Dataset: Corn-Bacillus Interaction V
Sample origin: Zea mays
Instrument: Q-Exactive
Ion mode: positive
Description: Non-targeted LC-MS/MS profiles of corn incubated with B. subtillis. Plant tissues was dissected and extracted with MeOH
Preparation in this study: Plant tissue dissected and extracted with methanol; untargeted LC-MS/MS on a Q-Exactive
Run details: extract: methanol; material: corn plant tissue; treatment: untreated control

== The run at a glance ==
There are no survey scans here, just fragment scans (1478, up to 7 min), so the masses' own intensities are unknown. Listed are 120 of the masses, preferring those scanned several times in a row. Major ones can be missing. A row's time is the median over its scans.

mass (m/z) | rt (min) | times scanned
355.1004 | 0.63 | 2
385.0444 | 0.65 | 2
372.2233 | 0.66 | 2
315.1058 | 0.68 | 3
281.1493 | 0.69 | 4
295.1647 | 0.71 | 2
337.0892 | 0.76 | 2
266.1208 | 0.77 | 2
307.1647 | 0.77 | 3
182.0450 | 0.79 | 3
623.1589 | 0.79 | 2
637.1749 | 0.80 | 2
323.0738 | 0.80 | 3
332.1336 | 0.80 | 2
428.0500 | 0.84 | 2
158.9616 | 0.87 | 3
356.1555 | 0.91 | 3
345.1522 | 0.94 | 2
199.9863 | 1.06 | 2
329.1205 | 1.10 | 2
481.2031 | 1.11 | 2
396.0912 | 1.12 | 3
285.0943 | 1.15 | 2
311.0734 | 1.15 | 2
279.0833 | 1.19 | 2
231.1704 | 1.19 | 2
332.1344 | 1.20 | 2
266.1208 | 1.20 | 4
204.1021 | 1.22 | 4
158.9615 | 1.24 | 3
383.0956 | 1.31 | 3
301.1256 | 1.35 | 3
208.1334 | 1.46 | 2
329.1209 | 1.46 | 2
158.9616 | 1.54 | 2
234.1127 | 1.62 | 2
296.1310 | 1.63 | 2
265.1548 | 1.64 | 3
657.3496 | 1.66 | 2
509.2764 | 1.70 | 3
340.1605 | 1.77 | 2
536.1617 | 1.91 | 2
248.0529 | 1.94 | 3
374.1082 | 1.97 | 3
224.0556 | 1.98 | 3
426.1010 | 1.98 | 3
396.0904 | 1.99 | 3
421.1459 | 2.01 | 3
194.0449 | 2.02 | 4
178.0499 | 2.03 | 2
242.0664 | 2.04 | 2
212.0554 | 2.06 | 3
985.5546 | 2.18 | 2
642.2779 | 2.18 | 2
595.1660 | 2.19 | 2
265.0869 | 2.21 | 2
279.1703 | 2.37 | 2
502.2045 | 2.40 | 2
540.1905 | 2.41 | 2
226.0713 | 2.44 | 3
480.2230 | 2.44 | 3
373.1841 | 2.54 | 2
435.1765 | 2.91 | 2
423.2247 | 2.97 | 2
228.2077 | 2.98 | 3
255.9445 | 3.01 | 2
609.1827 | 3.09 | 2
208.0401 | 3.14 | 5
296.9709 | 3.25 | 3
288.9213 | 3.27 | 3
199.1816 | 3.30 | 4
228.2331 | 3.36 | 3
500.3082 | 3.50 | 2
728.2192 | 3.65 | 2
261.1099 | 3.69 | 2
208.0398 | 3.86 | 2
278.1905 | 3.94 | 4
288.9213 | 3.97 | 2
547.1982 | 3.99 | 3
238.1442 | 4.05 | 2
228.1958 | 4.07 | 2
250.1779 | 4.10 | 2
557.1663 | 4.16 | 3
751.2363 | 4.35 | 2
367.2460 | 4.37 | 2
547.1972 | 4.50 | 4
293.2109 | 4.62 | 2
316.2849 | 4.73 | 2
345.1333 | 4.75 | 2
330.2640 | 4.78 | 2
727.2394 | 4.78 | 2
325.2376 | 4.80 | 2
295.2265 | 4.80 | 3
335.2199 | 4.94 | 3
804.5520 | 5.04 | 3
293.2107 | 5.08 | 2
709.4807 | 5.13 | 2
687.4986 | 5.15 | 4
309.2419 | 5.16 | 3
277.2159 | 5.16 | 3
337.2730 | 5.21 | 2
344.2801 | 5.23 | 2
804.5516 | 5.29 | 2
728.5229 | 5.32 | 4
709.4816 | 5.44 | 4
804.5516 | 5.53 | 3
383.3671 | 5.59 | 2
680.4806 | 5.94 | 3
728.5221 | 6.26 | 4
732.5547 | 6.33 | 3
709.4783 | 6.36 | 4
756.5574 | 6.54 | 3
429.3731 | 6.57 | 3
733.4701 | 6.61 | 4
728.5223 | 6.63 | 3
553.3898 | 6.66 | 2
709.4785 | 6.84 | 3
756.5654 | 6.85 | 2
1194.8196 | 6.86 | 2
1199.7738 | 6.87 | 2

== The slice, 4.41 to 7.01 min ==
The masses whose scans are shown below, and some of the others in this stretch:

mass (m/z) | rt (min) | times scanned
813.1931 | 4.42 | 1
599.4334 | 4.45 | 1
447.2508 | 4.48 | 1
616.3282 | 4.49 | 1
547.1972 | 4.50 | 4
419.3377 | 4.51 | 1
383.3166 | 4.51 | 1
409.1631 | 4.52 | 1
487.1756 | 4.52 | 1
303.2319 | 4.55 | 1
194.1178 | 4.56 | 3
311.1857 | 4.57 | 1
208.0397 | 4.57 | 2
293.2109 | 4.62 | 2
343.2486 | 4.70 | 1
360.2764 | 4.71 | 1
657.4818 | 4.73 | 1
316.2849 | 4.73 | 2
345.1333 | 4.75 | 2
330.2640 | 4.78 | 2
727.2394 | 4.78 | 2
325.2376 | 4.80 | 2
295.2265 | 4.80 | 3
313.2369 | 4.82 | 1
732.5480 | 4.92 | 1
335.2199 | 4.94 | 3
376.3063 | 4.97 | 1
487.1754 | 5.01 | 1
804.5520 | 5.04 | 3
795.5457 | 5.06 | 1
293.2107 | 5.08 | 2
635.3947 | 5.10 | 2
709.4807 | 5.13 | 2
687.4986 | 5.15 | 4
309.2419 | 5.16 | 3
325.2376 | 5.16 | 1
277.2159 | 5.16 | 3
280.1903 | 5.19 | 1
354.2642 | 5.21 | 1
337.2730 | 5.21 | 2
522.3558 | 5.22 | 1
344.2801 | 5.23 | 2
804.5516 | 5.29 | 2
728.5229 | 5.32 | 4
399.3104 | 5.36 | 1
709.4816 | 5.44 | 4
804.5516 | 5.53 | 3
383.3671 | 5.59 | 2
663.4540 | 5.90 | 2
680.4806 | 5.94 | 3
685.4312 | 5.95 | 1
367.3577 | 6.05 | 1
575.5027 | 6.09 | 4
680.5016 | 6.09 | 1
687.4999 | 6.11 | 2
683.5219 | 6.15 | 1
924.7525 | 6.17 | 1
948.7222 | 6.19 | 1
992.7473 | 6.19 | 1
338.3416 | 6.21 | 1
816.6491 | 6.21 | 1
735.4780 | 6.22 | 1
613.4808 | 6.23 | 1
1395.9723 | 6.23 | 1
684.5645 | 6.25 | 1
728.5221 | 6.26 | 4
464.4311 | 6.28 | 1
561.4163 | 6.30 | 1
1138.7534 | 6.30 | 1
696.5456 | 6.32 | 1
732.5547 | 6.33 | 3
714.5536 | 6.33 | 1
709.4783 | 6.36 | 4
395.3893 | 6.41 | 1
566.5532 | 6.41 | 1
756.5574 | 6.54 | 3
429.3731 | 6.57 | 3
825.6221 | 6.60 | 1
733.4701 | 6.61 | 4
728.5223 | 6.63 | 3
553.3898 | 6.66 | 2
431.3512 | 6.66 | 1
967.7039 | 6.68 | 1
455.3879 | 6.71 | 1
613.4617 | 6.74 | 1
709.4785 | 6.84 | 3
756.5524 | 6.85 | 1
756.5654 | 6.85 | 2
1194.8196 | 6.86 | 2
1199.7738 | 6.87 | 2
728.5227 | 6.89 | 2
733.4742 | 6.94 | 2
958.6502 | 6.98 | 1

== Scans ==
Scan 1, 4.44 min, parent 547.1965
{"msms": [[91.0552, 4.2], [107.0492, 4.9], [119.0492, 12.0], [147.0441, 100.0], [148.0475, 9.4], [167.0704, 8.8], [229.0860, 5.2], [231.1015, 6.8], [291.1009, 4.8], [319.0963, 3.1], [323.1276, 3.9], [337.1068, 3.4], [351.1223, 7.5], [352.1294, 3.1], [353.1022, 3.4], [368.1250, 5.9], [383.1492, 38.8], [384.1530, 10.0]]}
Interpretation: Likely formula C31H30O9 ([M+H]+, ion C31H31O9+).
Peak assignments: 91.0552 C7H7+ | 107.0492 C7H7O+ | 119.0492 C8H7O+ | 147.0441 C9H7O2+ | 167.0704 C9H11O3+ | 229.0860 C14H13O3+ | 231.1015 C14H15O3+ | 291.1009 C19H15O3+ | 351.1223 C21H19O5+ loss of C10H12O4 | 383.1492 C22H23O6+ loss of C9H8O3

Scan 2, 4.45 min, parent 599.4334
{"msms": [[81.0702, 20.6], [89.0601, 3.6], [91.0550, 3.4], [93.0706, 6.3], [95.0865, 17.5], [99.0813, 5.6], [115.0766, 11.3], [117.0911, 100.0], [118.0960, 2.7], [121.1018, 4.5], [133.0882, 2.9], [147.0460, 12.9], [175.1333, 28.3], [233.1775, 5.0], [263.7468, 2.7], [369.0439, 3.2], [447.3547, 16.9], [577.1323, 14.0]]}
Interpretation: By mass alone: 117.0911 C6H13O2+, 81.0702 C6H9+. Formula: undetermined. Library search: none.

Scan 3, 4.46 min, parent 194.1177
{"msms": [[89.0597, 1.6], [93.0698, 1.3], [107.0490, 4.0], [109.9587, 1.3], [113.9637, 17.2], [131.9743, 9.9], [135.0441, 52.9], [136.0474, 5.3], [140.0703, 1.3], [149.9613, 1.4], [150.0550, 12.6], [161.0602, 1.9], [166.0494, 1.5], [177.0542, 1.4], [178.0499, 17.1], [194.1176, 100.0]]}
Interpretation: Likely formula C11H15NO2 ([M+H]+, ion C11H16NO2+).
Peak assignments: 107.0490 C7H7O+ loss of C4H9NO | 135.0441 C8H7O2+ loss of C3H9N | 150.0550 C8H8NO2+ loss of C3H8 | 194.1176 C11H16NO2+ (precursor)

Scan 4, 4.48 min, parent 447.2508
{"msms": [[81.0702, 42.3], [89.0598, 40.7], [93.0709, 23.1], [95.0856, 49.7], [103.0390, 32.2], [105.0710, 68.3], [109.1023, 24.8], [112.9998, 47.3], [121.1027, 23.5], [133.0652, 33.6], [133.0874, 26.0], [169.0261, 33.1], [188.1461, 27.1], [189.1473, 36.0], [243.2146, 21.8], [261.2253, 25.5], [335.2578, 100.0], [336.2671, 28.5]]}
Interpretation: Ion formula probably C22H40O7P+.
Candidates for C22H39O7P [M+H]+, with the chance of each: 17% CCC=CCC=CCC=CCCCCCCCC(=O)OCC(O)COP(=O)(O)OC (in silico) | 83% other
Peak assignments: 81.0702 C6H9+ | 89.0598 C4H9O2+ | 93.0709 C7H9+ | 95.0856 C7H11+ | 103.0390 C4H7O3+ | 112.9998 CH6O4P+ | 133.0652 C9H9O+ | 169.0261 C4H10O5P+ | 335.2578 C21H35O3+ loss of CH5O4P | 336.2671 C21H36O3+•

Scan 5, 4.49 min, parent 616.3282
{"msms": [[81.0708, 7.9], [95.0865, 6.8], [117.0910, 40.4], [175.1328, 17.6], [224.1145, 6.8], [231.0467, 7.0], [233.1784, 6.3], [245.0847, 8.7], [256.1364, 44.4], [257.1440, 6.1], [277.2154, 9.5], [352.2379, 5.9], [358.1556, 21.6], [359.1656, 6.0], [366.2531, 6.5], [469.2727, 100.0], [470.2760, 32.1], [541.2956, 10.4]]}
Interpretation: Neutral losses: C2H5NO2 to 541.2956. By mass alone: 117.0910 C6H13O2+. Formula: undetermined. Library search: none.

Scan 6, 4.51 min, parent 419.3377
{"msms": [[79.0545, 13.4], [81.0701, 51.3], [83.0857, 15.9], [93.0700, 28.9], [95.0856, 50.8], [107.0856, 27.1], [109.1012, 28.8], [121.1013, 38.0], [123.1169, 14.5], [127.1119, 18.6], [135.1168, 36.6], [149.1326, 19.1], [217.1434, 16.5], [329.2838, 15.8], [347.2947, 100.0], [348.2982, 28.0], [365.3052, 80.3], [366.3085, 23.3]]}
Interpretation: Neutral losses: 3 H2O to 365.3052. Candidate ion formulas, none certain: C23H47O6+ 0.74. The first would be C23H46O6 as [M+H]+. If C23H47O6+: peaks explained: 365.3052 C23H41O3+, 347.2947 C23H39O2+, 329.2838 C23H37O+, 217.1434 C11H21O4+, 149.1326 C11H17+, 135.1168 C10H15+, 127.1119 C8H15O+, 123.1169 C9H15+, 121.1013 C9H13+, 109.1012 C8H13+, 107.0856 C8H11+, 95.0856 C7H11+, 93.0700 C7H9+, 83.0857 C6H11+, 81.0701 C6H9+, 79.0545 C6H7+. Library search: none.

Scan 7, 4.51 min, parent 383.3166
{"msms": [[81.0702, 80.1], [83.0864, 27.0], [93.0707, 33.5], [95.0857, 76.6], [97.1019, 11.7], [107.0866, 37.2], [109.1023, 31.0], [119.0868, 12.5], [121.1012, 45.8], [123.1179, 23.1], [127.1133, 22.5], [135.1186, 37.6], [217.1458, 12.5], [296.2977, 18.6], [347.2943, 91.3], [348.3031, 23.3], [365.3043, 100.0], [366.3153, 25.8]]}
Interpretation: Ion formula probably C23H43O4+. Another ion of the same compound would help confirm this.
Peak assignments: 81.0702 C6H9+ | 83.0864 C6H11+ | 93.0707 C7H9+ | 95.0857 C7H11+ | 97.1019 C7H13+ | 107.0866 C8H11+ | 121.1012 C9H13+ | 347.2943 C23H39O2+ loss of 2 H2O | 348.3031 C23H40O2+• | 365.3043 C23H41O3+ loss of H2O

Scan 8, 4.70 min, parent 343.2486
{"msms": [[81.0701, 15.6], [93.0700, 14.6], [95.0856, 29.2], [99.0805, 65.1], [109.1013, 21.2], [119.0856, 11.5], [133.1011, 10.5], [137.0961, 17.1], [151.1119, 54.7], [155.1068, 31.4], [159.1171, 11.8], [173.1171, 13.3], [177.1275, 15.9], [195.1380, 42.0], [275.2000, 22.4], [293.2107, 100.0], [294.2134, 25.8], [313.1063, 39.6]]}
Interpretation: Tentatively the lipid FA 18:2;O3 methyl ester (C19H34O5, [M+H]+).
Peak assignments: 81.0701 C6H9+ | 93.0700 C7H9+ | 95.0856 C7H11+ | 99.0805 C6H11O+ | 109.1013 C8H13+ | 119.0856 C9H11+ | 133.1011 C10H13+ | 137.0961 C9H13O+ | 151.1119 C10H15O+ loss of C9H20O4 | 155.1068 C9H15O2+ loss of C10H20O3 | 159.1171 C12H15+ | 173.1171 C9H17O3+ loss of C10H18O2 | 177.1275 C12H17O+ | 195.1380 C12H19O2+ loss of C7H16O3 | 275.2000 C18H27O2+ | 293.2107 C18H29O3+

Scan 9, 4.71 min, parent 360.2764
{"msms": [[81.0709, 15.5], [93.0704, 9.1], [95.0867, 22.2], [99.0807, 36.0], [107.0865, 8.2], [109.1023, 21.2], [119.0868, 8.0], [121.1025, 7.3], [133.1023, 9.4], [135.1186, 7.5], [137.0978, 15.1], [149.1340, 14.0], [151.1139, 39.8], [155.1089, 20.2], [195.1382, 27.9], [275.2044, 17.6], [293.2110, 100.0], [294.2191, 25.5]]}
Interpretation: Appears at about the same time as scan 8, and together they fit one molecule, C19H34O5, as [M+H]+ there and [M+NH4]+ here. So this ion is probably C19H38NO5+.
Peak assignments: 81.0709 C6H9+ | 93.0704 C7H9+ | 99.0807 C6H11O+ | 107.0865 C8H11+ | 195.1382 C12H19O2+ | 293.2110 C18H29O3+ | 294.2191 C18H30O3+•

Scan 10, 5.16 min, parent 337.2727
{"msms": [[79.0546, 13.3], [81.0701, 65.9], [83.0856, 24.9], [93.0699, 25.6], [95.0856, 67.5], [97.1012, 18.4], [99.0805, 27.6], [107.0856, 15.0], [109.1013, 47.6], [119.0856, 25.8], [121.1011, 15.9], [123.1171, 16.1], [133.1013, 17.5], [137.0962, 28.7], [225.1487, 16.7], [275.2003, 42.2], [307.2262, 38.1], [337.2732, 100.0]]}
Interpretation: Composition C21H37O3+; not identified further.
Peak assignments: 79.0546 C6H7+ | 81.0701 C6H9+ | 83.0856 C6H11+ | 93.0699 C7H9+ | 95.0856 C7H11+ | 97.1012 C7H13+ | 99.0805 C6H11O+ | 107.0856 C8H11+ | 109.1013 C8H13+ | 119.0856 C9H11+ | 121.1011 C9H13+ | 123.1171 C9H15+ | 133.1013 C10H13+ | 137.0962 C9H13O+ | 225.1487 C13H21O3+ loss of C8H16 | 275.2003 C18H27O2+ | 307.2262 C19H31O3+ loss of C2H6 | 337.2732 C21H37O3+ (precursor)

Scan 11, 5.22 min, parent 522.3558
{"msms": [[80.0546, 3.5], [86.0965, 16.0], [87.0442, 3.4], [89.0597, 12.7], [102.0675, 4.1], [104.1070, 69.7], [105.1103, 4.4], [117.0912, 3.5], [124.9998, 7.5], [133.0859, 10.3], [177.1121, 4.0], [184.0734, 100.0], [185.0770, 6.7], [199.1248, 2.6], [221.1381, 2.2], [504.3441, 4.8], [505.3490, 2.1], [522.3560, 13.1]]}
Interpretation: Fragments are those of a lysophosphatidylcholine. Mass fits LPC 18:1, C26H52NO7P, as [M+H]+.
Peak assignments: 86.0965 C5H12N+ | 104.1070 C5H14NO+ | 124.9998 C2H6O4P+ | 184.0734 C5H15NO4P+ | 504.3441 C26H51NO6P+ loss of H2O | 522.3560 C26H53NO7P+ (precursor)

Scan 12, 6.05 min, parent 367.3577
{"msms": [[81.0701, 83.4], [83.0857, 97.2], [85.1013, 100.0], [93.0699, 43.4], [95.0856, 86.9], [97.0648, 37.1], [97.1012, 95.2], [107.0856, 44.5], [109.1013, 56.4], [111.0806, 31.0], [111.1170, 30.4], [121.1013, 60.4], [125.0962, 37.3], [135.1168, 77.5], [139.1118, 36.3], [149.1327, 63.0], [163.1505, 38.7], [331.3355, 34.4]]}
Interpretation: Composition C24H47O2+; not identified further. Class: Fatty Acyls.
Peak assignments: 81.0701 C6H9+ | 83.0857 C6H11+ | 85.1013 C6H13+ | 93.0699 C7H9+ | 95.0856 C7H11+ | 97.0648 C6H9O+ | 97.1012 C7H13+ | 107.0856 C8H11+ | 109.1013 C8H13+ | 111.0806 C7H11O+ | 111.1170 C8H15+ | 121.1013 C9H13+ | 125.0962 C8H13O+ | 135.1168 C10H15+ | 139.1118 C9H15O+ | 149.1327 C11H17+ | 331.3355 C24H43+ loss of 2 H2O

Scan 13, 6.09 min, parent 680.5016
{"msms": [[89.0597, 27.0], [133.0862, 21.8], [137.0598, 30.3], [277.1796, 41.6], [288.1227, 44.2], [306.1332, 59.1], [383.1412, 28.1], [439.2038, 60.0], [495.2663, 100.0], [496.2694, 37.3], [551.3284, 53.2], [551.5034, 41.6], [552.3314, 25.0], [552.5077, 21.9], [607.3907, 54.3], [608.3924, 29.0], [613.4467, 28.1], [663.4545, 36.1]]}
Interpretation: By mass alone: 133.0862 C6H13O3+, 89.0597 C4H9O2+. Often a marker: 133.0862 (polyethylene glycol unit), 89.0597 (polyethylene glycol unit); isomers are possible. Formula: undetermined. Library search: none.

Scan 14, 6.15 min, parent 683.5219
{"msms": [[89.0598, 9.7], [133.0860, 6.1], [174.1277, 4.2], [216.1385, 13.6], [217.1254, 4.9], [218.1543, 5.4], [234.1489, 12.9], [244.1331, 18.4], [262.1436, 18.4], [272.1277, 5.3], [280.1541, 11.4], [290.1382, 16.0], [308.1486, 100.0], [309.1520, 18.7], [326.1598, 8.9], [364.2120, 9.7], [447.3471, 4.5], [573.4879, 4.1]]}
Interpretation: Ion formula probably C38H71N2O8+.
Peak assignments: 174.1277 C12H16N+ | 216.1385 C14H18NO+ | 218.1543 C14H20NO+ | 234.1489 C14H20NO2+ | 244.1331 C15H18NO2+ | 262.1436 C15H20NO3+ | 272.1277 C16H18NO3+ | 280.1541 C15H22NO4+ | 290.1382 C16H20NO4+ | 308.1486 C16H22NO5+ | 326.1598 C16H24NO6+ | 364.2120 C20H30NO5+ | 447.3471 C28H47O4+ | 573.4879 C37H65O4+ loss of CH6N2O4

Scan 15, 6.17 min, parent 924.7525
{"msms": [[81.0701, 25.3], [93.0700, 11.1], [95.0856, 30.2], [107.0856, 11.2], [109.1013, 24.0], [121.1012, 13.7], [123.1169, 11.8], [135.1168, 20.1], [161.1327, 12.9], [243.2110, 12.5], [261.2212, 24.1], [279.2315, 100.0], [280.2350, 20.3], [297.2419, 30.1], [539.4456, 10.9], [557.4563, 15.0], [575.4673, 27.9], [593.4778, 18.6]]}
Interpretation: Ion formula probably C54H102NO10+.
Peak assignments: 81.0701 C6H9+ | 93.0700 C7H9+ | 95.0856 C7H11+ | 107.0856 C8H11+ | 109.1013 C8H13+ | 121.1012 C9H13+ | 123.1169 C9H15+ | 135.1168 C10H15+ | 161.1327 C12H17+ | 243.2110 C18H27+ | 261.2212 C18H29O+ | 279.2315 C18H31O2+ | 297.2419 C18H33O3+ | 575.4673 C36H63O5+ | 593.4778 C36H65O6+

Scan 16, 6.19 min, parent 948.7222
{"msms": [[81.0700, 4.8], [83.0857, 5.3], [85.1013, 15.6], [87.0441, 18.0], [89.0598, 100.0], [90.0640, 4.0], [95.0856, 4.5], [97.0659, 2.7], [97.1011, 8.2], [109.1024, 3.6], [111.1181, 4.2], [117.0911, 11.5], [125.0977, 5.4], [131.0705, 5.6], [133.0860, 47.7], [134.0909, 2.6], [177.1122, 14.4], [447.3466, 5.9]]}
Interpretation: Likely formula C48H98O16 ([M+NH4]+, ion C48H102NO16+).
Candidates for C48H98O16 [M+NH4]+, with the chance of each: 48% CCCCCCCCCCCCCCCCCCOCCOCCOCCOCCOCCOCCOCCOCCOCCOCCOCCOCCOCCOCCOCCO | 52% other
Peak assignments: 81.0700 C6H9+ | 83.0857 C6H11+ | 85.1013 C6H13+ | 87.0441 C4H7O2+ | 89.0598 C4H9O2+ | 95.0856 C7H11+ | 97.1011 C7H13+ | 117.0911 C6H13O2+ | 131.0705 C6H11O3+ | 133.0860 C6H13O3+ | 177.1122 C8H17O4+ | 447.3466 C28H47O4+

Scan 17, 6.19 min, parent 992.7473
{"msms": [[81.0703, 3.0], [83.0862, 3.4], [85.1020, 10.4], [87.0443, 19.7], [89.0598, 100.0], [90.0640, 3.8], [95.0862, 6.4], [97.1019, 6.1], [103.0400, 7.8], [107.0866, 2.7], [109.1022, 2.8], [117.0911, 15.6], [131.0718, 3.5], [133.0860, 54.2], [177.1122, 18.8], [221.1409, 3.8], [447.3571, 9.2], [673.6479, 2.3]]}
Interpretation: [M+NH4]+ of C50H102O17; a weak lead is CCCCCCCCCCCCCCCCCCOCCOCCOCCOCCOCCOCCOCCOCCOCCOCCOCCOCCOCCOCCOCCOCCO or something close to it.
Peak assignments: 85.1020 C6H13+ | 87.0443 C4H7O2+ | 89.0598 C4H9O2+ | 95.0862 C7H11+ | 97.1019 C7H13+ | 103.0400 C4H7O3+ | 117.0911 C6H13O2+ | 133.0860 C6H13O3+ | 177.1122 C8H17O4+

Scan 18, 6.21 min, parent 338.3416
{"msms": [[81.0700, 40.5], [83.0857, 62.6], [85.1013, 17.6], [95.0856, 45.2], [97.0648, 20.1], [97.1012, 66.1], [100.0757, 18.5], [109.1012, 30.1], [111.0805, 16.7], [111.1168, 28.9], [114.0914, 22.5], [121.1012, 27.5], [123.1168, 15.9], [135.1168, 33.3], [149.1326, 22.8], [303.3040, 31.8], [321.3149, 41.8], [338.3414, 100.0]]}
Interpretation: Likely formula C22H43NO ([M+H]+, ion C22H44NO+). Class: Fatty Acyls.
Peak assignments: 81.0700 C6H9+ | 83.0857 C6H11+ | 85.1013 C6H13+ | 95.0856 C7H11+ | 97.0648 C6H9O+ | 97.1012 C7H13+ | 100.0757 C5H10NO+ | 109.1012 C8H13+ | 111.0805 C7H11O+ | 111.1168 C8H15+ | 114.0914 C6H12NO+ | 121.1012 C9H13+ | 123.1168 C9H15+ | 135.1168 C10H15+ | 149.1326 C11H17+ | 303.3040 C22H39+ loss of H2O + NH3 | 321.3149 C22H41O+ loss of NH3 | 338.3414 C22H44NO+ (precursor)

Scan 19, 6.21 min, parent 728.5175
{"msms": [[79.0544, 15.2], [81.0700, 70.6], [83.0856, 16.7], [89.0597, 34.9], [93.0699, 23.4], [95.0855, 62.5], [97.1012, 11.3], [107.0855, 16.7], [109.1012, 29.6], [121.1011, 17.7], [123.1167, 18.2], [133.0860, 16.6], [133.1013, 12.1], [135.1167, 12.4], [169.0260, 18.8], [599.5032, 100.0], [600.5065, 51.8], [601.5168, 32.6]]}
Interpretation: Ion formula probably C38H76NNaO8P+. Another ion of the same compound would help confirm this.
Peak assignments: 79.0544 C6H7+ | 81.0700 C6H9+ | 83.0856 C6H11+ | 93.0699 C7H9+ | 95.0855 C7H11+ | 97.1012 C7H13+ | 107.0855 C8H11+ | 109.1012 C8H13+ | 121.1011 C9H13+ | 123.1167 C9H15+ | 133.1013 C10H13+ | 135.1167 C10H15+ | 601.5168 C37H70NaO4+ loss of CH6NO4P

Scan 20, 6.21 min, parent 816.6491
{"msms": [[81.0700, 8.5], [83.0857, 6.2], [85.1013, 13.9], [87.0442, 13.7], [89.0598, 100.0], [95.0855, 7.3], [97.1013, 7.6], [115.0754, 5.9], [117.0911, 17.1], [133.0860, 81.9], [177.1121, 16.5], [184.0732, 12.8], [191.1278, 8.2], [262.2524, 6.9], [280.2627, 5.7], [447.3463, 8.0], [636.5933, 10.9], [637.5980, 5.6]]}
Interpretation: By mass alone: 133.0860 C6H13O3+, 117.0911 C6H13O2+, 115.0754 C6H11O2+, 97.1013 C7H13+, 95.0855 C7H11+, 89.0598 C4H9O2+, 87.0442 C4H7O2+, 85.1013 C6H13+, 83.0857 C6H11+, 81.0700 C6H9+. Often a marker: 133.0860 (polyethylene glycol unit), 89.0598 (polyethylene glycol unit); isomers are possible. Formula: undetermined. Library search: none.

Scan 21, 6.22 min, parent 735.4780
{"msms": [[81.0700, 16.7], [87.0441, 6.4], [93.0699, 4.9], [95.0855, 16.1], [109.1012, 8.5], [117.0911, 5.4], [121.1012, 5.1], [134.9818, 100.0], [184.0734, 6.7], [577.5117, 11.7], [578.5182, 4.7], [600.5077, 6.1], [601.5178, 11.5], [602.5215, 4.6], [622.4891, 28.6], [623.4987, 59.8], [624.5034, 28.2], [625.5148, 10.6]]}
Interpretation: By mass alone: 121.1012 C9H13+, 117.0911 C6H13O2+, 109.1012 C8H13+, 95.0855 C7H11+, 87.0441 C4H7O2+, 81.0700 C6H9+. Formula: undetermined. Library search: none.

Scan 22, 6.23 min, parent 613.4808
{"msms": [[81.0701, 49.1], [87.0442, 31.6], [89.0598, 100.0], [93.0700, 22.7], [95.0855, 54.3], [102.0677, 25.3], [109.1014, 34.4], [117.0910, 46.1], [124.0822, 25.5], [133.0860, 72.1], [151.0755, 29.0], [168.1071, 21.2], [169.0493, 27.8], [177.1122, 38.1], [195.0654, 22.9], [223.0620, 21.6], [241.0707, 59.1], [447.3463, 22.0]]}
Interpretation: Ion formula probably C39H65O5+.
Peak assignments: 81.0701 C6H9+ | 87.0442 C4H7O2+ | 93.0700 C7H9+ | 95.0855 C7H11+ | 109.1014 C8H13+ | 117.0910 C6H13O2+ | 151.0755 C9H11O2+ | 169.0493 C8H9O4+ | 195.0654 C10H11O4+ | 447.3463 C28H47O4+ loss of C11H18O

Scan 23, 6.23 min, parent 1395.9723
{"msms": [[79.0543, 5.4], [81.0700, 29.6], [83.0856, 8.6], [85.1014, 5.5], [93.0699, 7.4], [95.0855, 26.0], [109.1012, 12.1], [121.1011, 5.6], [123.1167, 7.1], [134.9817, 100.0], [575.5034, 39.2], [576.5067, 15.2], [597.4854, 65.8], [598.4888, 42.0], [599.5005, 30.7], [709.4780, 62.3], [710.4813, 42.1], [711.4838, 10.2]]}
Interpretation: Composition C76H142NaO16P2+; not identified further. Another ion of the same compound would help confirm this. Some main peaks are unassigned, so the spectrum may be mixed.

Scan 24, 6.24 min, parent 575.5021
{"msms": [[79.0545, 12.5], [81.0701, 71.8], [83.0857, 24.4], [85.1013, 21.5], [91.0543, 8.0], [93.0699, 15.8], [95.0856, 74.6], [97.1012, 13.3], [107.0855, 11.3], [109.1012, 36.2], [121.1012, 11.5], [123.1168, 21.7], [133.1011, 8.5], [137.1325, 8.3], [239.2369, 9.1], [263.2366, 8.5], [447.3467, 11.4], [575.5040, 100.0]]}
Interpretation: By mass alone: 137.1325 C10H17+, 133.1011 C10H13+, 123.1168 C9H15+, 121.1012 C9H13+, 109.1012 C8H13+, 107.0855 C8H11+, 97.1012 C7H13+, 95.0856 C7H11+, 93.0699 C7H9+, 91.0543 C7H7+, 85.1013 C6H13+, 83.0857 C6H11+, 81.0701 C6H9+, 79.0545 C6H7+. Candidate ion formulas, none certain: C37H67O4+ 0.50. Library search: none.

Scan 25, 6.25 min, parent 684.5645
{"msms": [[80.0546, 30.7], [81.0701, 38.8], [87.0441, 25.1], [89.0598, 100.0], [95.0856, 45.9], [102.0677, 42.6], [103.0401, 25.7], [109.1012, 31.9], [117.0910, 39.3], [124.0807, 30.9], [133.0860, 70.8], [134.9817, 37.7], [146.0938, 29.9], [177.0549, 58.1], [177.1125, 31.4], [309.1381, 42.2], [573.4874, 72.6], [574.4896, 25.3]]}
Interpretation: By mass alone: 133.0860 C6H13O3+, 117.0910 C6H13O2+, 109.1012 C8H13+, 95.0856 C7H11+, 89.0598 C4H9O2+, 87.0441 C4H7O2+, 81.0701 C6H9+. Often a marker: 133.0860 (polyethylene glycol unit), 89.0598 (polyethylene glycol unit); isomers are possible. Formula: undetermined. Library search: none.

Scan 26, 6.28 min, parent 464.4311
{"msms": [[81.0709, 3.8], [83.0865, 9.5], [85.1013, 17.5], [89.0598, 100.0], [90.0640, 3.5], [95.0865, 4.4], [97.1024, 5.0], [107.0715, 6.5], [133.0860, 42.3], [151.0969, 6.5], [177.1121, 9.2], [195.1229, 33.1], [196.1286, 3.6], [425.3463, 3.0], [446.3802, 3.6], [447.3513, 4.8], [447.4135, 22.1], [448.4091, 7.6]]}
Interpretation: [M+NH4]+ of C26H54O5; a weak lead is 2-[2-[2-(2-octadecoxyethoxy)ethoxy]ethoxy]ethanol, CCCCCCCCCCCCCCCCCCOCCOCCOCCOCCO or something close to it. Class: Organooxygen compounds.
Peak assignments: 83.0865 C6H11+ | 85.1013 C6H13+ | 95.0865 C7H11+ | 151.0969 C6H15O4+ | 195.1229 C8H19O5+

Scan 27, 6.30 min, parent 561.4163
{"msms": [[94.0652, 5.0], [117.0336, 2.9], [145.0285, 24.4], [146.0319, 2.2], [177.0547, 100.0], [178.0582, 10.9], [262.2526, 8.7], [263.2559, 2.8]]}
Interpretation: Ion formula probably C34H57O6+. Class: Cinnamic acids and derivatives.
Peak assignments: 145.0285 C9H5O2+ | 177.0547 C10H9O3+

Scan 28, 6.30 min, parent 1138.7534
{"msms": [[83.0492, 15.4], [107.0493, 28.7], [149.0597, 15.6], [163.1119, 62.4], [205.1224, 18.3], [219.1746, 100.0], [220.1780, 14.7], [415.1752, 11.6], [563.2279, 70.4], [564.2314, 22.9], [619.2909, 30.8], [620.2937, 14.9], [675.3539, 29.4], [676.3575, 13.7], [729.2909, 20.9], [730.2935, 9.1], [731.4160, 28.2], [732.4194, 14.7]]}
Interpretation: Ion formula probably C69H104NO12+.
Candidates for C69H100O12 [M+NH4]+, with the chance of each: 11% CC(C)(C)c1cc(CCC(=O)OC(OC(=O)CCc2cc(C(C)(C)C)c(O)c(C(C)(C)C)c2)(OC(=O)CCc2cc(C(C)(C)C)c(O)c(C(C)(C)C)c2)OC(=O)CCc2cc(C(C)(C)C)c(O)c(C(C)(C)C)c2)cc(C(C)(C)C)c1O | 9% CC(C)(C)c1cc(CCC(=O)OCC(COC(=O)CCc2cc(C(C)(C)C)c(O)c(C(C)(C)C)c2)(COC(=O)CCc2cc(C(C)(C)C)c(O)c(C(C)(C)C)c2)COC(=O)CCc2cc(C(C)(C)C)c(O)c(C(C)(C)C)c2)ccc1O | 80% other
Peak assignments: 83.0492 C5H7O+ | 107.0493 C7H7O+ | 149.0597 C9H9O2+ | 163.1119 C11H15O+ | 205.1224 C13H17O2+ | 219.1746 C15H23O+ | 415.1752 C23H27O7+ | 675.3539 C40H51O9+ | 729.2909 C41H45O12+ | 731.4160 C44H59O9+

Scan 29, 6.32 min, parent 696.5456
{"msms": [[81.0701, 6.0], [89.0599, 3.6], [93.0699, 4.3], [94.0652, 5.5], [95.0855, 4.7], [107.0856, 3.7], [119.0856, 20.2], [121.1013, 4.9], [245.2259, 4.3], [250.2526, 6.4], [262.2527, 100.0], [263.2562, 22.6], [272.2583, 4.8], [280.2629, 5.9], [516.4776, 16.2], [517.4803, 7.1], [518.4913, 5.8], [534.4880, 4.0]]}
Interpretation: Tentatively the lipid HexCer 34:3;O2 (C40H73NO8, [M+H]+).
Peak assignments: 81.0701 C6H9+ | 93.0699 C7H9+ | 94.0652 C6H8N+ | 95.0855 C7H11+ | 119.0856 C9H11+ | 121.1013 C9H13+ | 245.2259 C18H29+ | 250.2526 C17H32N+ | 262.2527 C18H32N+ | 272.2583 C16H34NO2+ | 280.2629 C18H34NO+ | 516.4776 C34H62NO2+ loss of C6H12O6 | 518.4913 C34H64NO2+ loss of C6H10O6 | 534.4880 C34H64NO3+ loss of C6H10O5

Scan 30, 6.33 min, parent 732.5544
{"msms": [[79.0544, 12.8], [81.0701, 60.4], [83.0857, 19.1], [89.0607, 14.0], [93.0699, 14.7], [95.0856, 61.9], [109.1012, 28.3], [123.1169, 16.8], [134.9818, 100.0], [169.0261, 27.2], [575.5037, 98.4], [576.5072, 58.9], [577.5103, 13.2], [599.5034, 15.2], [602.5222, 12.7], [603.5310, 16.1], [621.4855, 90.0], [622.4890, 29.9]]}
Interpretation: Ion formula probably C40H79NO8P+.
Peak assignments: 79.0544 C6H7+ | 81.0701 C6H9+ | 83.0857 C6H11+ | 93.0699 C7H9+ | 95.0856 C7H11+ | 109.1012 C8H13+ | 123.1169 C9H15+ | 169.0261 C4H10O5P+ | 575.5037 C37H67O4+ | 599.5034 C39H67O4+ | 621.4855 C34H70O7P+ loss of C6H9NO

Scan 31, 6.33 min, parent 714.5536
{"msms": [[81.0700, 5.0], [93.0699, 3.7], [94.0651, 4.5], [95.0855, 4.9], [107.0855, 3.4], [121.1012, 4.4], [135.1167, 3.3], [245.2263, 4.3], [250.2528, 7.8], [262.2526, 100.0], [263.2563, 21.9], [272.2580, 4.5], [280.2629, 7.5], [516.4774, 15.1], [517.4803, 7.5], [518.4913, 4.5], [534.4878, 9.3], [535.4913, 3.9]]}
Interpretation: Tentatively the lipid HexCer 34:2;O3 (C40H75NO9, [M+H]+).
Peak assignments: 81.0700 C6H9+ | 94.0651 C6H8N+ | 95.0855 C7H11+ | 121.1012 C9H13+ | 245.2263 C18H29+ | 250.2528 C17H32N+ | 262.2526 C18H32N+ | 272.2580 C16H34NO2+ | 280.2629 C18H34NO+ | 516.4774 C34H62NO2+ loss of C6H14O7 | 518.4913 C34H64NO2+ loss of C6H12O7 | 534.4878 C34H64NO3+ loss of C6H12O6

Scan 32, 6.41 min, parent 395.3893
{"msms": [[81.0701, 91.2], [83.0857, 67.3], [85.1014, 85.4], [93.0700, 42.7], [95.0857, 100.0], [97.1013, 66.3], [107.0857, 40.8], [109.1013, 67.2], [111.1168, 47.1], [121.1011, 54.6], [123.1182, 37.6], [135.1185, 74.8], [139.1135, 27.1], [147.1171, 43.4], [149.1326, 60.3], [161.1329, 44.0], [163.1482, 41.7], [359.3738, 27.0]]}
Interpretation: Composition C26H51O2+; not identified further.
Peak assignments: 81.0701 C6H9+ | 83.0857 C6H11+ | 85.1014 C6H13+ | 93.0700 C7H9+ | 95.0857 C7H11+ | 97.1013 C7H13+ | 107.0857 C8H11+ | 109.1013 C8H13+ | 111.1168 C8H15+ | 121.1011 C9H13+ | 147.1171 C11H15+ | 149.1326 C11H17+ | 161.1329 C12H17+ | 163.1482 C12H19+

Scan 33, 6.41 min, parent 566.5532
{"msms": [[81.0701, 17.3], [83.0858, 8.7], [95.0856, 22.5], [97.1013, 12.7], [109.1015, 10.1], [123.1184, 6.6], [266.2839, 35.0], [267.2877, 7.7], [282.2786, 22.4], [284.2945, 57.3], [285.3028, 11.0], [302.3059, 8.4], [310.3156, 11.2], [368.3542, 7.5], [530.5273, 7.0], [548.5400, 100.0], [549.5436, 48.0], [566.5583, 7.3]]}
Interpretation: Likely formula C36H71NO3 ([M+H]+, ion C36H72NO3+). Class: Sphingolipids.
Peak assignments: 81.0701 C6H9+ | 83.0858 C6H11+ | 95.0856 C7H11+ | 97.1013 C7H13+ | 109.1015 C8H13+ | 266.2839 C18H36N+ | 282.2786 C18H36NO+ | 284.2945 C18H38NO+ | 302.3059 C18H40NO2+ | 548.5400 C36H70NO2+ loss of H2O

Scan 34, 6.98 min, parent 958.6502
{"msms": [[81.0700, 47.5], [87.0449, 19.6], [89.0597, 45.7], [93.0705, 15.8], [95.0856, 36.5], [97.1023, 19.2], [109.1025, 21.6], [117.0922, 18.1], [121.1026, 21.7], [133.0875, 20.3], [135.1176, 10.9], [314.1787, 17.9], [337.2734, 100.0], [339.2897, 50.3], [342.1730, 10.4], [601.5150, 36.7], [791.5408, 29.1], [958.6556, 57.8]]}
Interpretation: The ion is best explained as C51H92NO15+.
Peak assignments: 81.0700 C6H9+ | 87.0449 C4H7O2+ | 93.0705 C7H9+ | 95.0856 C7H11+ | 135.1176 C10H15+ | 337.2734 C21H37O3+ | 339.2897 C21H39O3+ | 791.5408 C41H77NO13+• | 958.6556 C51H92NO15+ (precursor)

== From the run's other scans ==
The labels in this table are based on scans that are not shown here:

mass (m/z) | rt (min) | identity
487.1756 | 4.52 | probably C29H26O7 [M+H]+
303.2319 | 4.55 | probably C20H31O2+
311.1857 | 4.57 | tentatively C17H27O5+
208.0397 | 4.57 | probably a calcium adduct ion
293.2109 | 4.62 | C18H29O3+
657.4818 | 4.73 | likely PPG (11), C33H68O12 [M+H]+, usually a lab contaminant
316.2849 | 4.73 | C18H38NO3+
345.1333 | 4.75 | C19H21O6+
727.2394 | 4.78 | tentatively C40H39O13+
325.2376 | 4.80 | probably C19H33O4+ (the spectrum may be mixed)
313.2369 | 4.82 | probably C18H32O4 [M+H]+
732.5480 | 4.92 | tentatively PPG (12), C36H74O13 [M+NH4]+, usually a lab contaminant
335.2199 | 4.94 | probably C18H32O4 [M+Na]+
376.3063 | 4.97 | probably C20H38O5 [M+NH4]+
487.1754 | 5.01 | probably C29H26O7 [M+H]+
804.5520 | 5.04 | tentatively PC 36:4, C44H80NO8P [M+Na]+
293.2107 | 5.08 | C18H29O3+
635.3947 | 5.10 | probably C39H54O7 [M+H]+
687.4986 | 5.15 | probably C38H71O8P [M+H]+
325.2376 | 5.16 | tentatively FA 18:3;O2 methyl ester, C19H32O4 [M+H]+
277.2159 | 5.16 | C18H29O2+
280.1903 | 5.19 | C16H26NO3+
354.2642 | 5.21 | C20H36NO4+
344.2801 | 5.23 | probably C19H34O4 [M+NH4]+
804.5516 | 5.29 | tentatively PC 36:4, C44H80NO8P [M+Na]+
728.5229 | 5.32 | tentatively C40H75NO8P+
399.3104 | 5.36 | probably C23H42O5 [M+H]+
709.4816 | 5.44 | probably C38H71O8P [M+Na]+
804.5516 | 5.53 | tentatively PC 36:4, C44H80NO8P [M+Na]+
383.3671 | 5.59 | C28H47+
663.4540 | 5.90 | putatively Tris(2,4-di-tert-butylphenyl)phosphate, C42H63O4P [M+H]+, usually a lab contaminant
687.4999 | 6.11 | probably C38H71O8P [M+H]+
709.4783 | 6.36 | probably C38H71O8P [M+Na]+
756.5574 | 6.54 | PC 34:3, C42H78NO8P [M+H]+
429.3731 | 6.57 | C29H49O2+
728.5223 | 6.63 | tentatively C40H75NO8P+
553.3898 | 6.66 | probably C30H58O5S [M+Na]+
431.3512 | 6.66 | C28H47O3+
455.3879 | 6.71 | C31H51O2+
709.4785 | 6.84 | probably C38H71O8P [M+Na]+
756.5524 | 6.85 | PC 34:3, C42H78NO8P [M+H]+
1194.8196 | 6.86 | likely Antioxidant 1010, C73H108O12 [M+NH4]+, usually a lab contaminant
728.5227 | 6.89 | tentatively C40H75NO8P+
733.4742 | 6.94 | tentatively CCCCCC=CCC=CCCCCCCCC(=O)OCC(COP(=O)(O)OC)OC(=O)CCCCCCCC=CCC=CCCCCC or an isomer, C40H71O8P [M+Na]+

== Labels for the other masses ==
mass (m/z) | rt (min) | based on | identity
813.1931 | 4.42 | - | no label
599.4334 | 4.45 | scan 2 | no label
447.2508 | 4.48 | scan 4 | tentatively C22H40O7P+
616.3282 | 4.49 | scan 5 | no label
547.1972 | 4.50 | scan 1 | probably C31H30O9 [M+H]+
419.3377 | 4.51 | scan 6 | no label
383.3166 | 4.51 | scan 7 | tentatively C23H43O4+
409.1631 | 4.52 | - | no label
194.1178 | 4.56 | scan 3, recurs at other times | probably C11H15NO2 [M+H]+ (perhaps background, or a peak's tail)
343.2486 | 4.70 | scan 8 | tentatively FA 18:2;O3 methyl ester, C19H34O5 [M+H]+
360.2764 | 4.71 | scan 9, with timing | probably [M+NH4]+ of the molecule that gives 343.2486 (tentatively FA 18:2;O3 methyl ester)
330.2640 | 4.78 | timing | probably [M+NH4]+ of the molecule that gives 313.2369 (C18H32O4)
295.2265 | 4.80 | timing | probably [M+H-H2O]+ of the molecule that gives 313.2369 (C18H32O4)
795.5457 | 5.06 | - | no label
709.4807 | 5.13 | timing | probably [M+Na]+ of the molecule that gives 687.4986 (C38H71O8P)
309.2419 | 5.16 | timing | probably [M+H-H2O]+ of the molecule that gives 344.2801 (C19H34O4)
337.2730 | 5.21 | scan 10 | C21H37O3+
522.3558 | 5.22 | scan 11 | LPC 18:1, C26H52NO7P [M+H]+
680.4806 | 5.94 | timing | probably [M+NH4]+ of the molecule that gives 663.4540 (putatively Tris(2,4-di-tert-butylphenyl)phosphate), usually a lab contaminant
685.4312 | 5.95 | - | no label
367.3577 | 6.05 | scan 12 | C24H47O2+
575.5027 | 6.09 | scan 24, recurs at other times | no label (perhaps background, or a peak's tail)
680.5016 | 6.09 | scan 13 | no label
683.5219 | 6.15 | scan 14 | tentatively C38H71N2O8+
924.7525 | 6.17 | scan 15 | tentatively C54H102NO10+
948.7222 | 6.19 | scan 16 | probably C48H98O16 [M+NH4]+
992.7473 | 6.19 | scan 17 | tentatively CCCCCCCCCCCCCCCCCCOCCOCCOCCOCCOCCOCCOCCOCCOCCOCCOCCOCCOCCOCCOCCOCCO or an isomer, C50H102O17 [M+NH4]+, usually a lab contaminant
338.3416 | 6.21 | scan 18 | probably C22H43NO [M+H]+
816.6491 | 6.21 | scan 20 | no label
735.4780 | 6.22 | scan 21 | no label
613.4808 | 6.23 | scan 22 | tentatively C39H65O5+
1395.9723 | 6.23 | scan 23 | probably C76H142NaO16P2+ (the spectrum may be mixed)
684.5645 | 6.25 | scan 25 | no label
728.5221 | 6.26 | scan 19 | tentatively C38H76NNaO8P+
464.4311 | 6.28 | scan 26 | tentatively 2-[2-[2-(2-octadecoxyethoxy)ethoxy]ethoxy]ethanol or an isomer, C26H54O5 [M+NH4]+, usually a lab contaminant
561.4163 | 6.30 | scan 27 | tentatively C34H57O6+
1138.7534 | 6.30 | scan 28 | tentatively C69H104NO12+
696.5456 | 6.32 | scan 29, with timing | tentatively HexCer 34:3;O2, C40H73NO8 [M+H]+, though it may just be [M+H-H2O]+ of the molecule that gives 714.5536 (tentatively HexCer 34:2;O3)
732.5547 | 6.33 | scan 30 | tentatively C40H79NO8P+
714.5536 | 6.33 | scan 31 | tentatively HexCer 34:2;O3, C40H75NO9 [M+H]+
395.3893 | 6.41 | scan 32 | C26H51O2+
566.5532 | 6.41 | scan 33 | probably C36H71NO3 [M+H]+
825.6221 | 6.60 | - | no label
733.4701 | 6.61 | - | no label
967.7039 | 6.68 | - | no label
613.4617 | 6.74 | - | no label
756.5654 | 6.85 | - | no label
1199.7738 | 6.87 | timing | probably [M+Na]+ of the molecule that gives 1194.8196 (likely Antioxidant 1010), usually a lab contaminant
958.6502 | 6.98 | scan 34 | C51H92NO15+

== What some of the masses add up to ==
- At 4.70 min, 2 masses probably come from one molecule, tentatively FA 18:2;O3 methyl ester (C19H34O5): 343.2486 [M+H]+ and 360.2764 [M+NH4]+.
- At 4.82 min, 3 masses probably come from one molecule, C18H32O4: 313.2369 [M+H]+, 330.2640 [M+NH4]+ and 295.2265 [M+H-H2O]+.
- At 5.15 min, 2 masses probably come from one molecule, C38H71O8P: 687.4986 [M+H]+ and 709.4807 [M+Na]+.
- At 5.23 min, 2 masses probably come from one molecule, C19H34O4: 344.2801 [M+NH4]+ and 309.2419 [M+H-H2O]+.
- At 5.90 min, 2 masses probably come from one molecule, putatively Tris(2,4-di-tert-butylphenyl)phosphate (C42H63O4P), usually a lab contaminant: 663.4540 [M+H]+ and 680.4806 [M+NH4]+.
- At 6.86 min, 2 masses probably come from one molecule, likely Antioxidant 1010 (C73H108O12), usually a lab contaminant: 1194.8196 [M+NH4]+ and 1199.7738 [M+Na]+.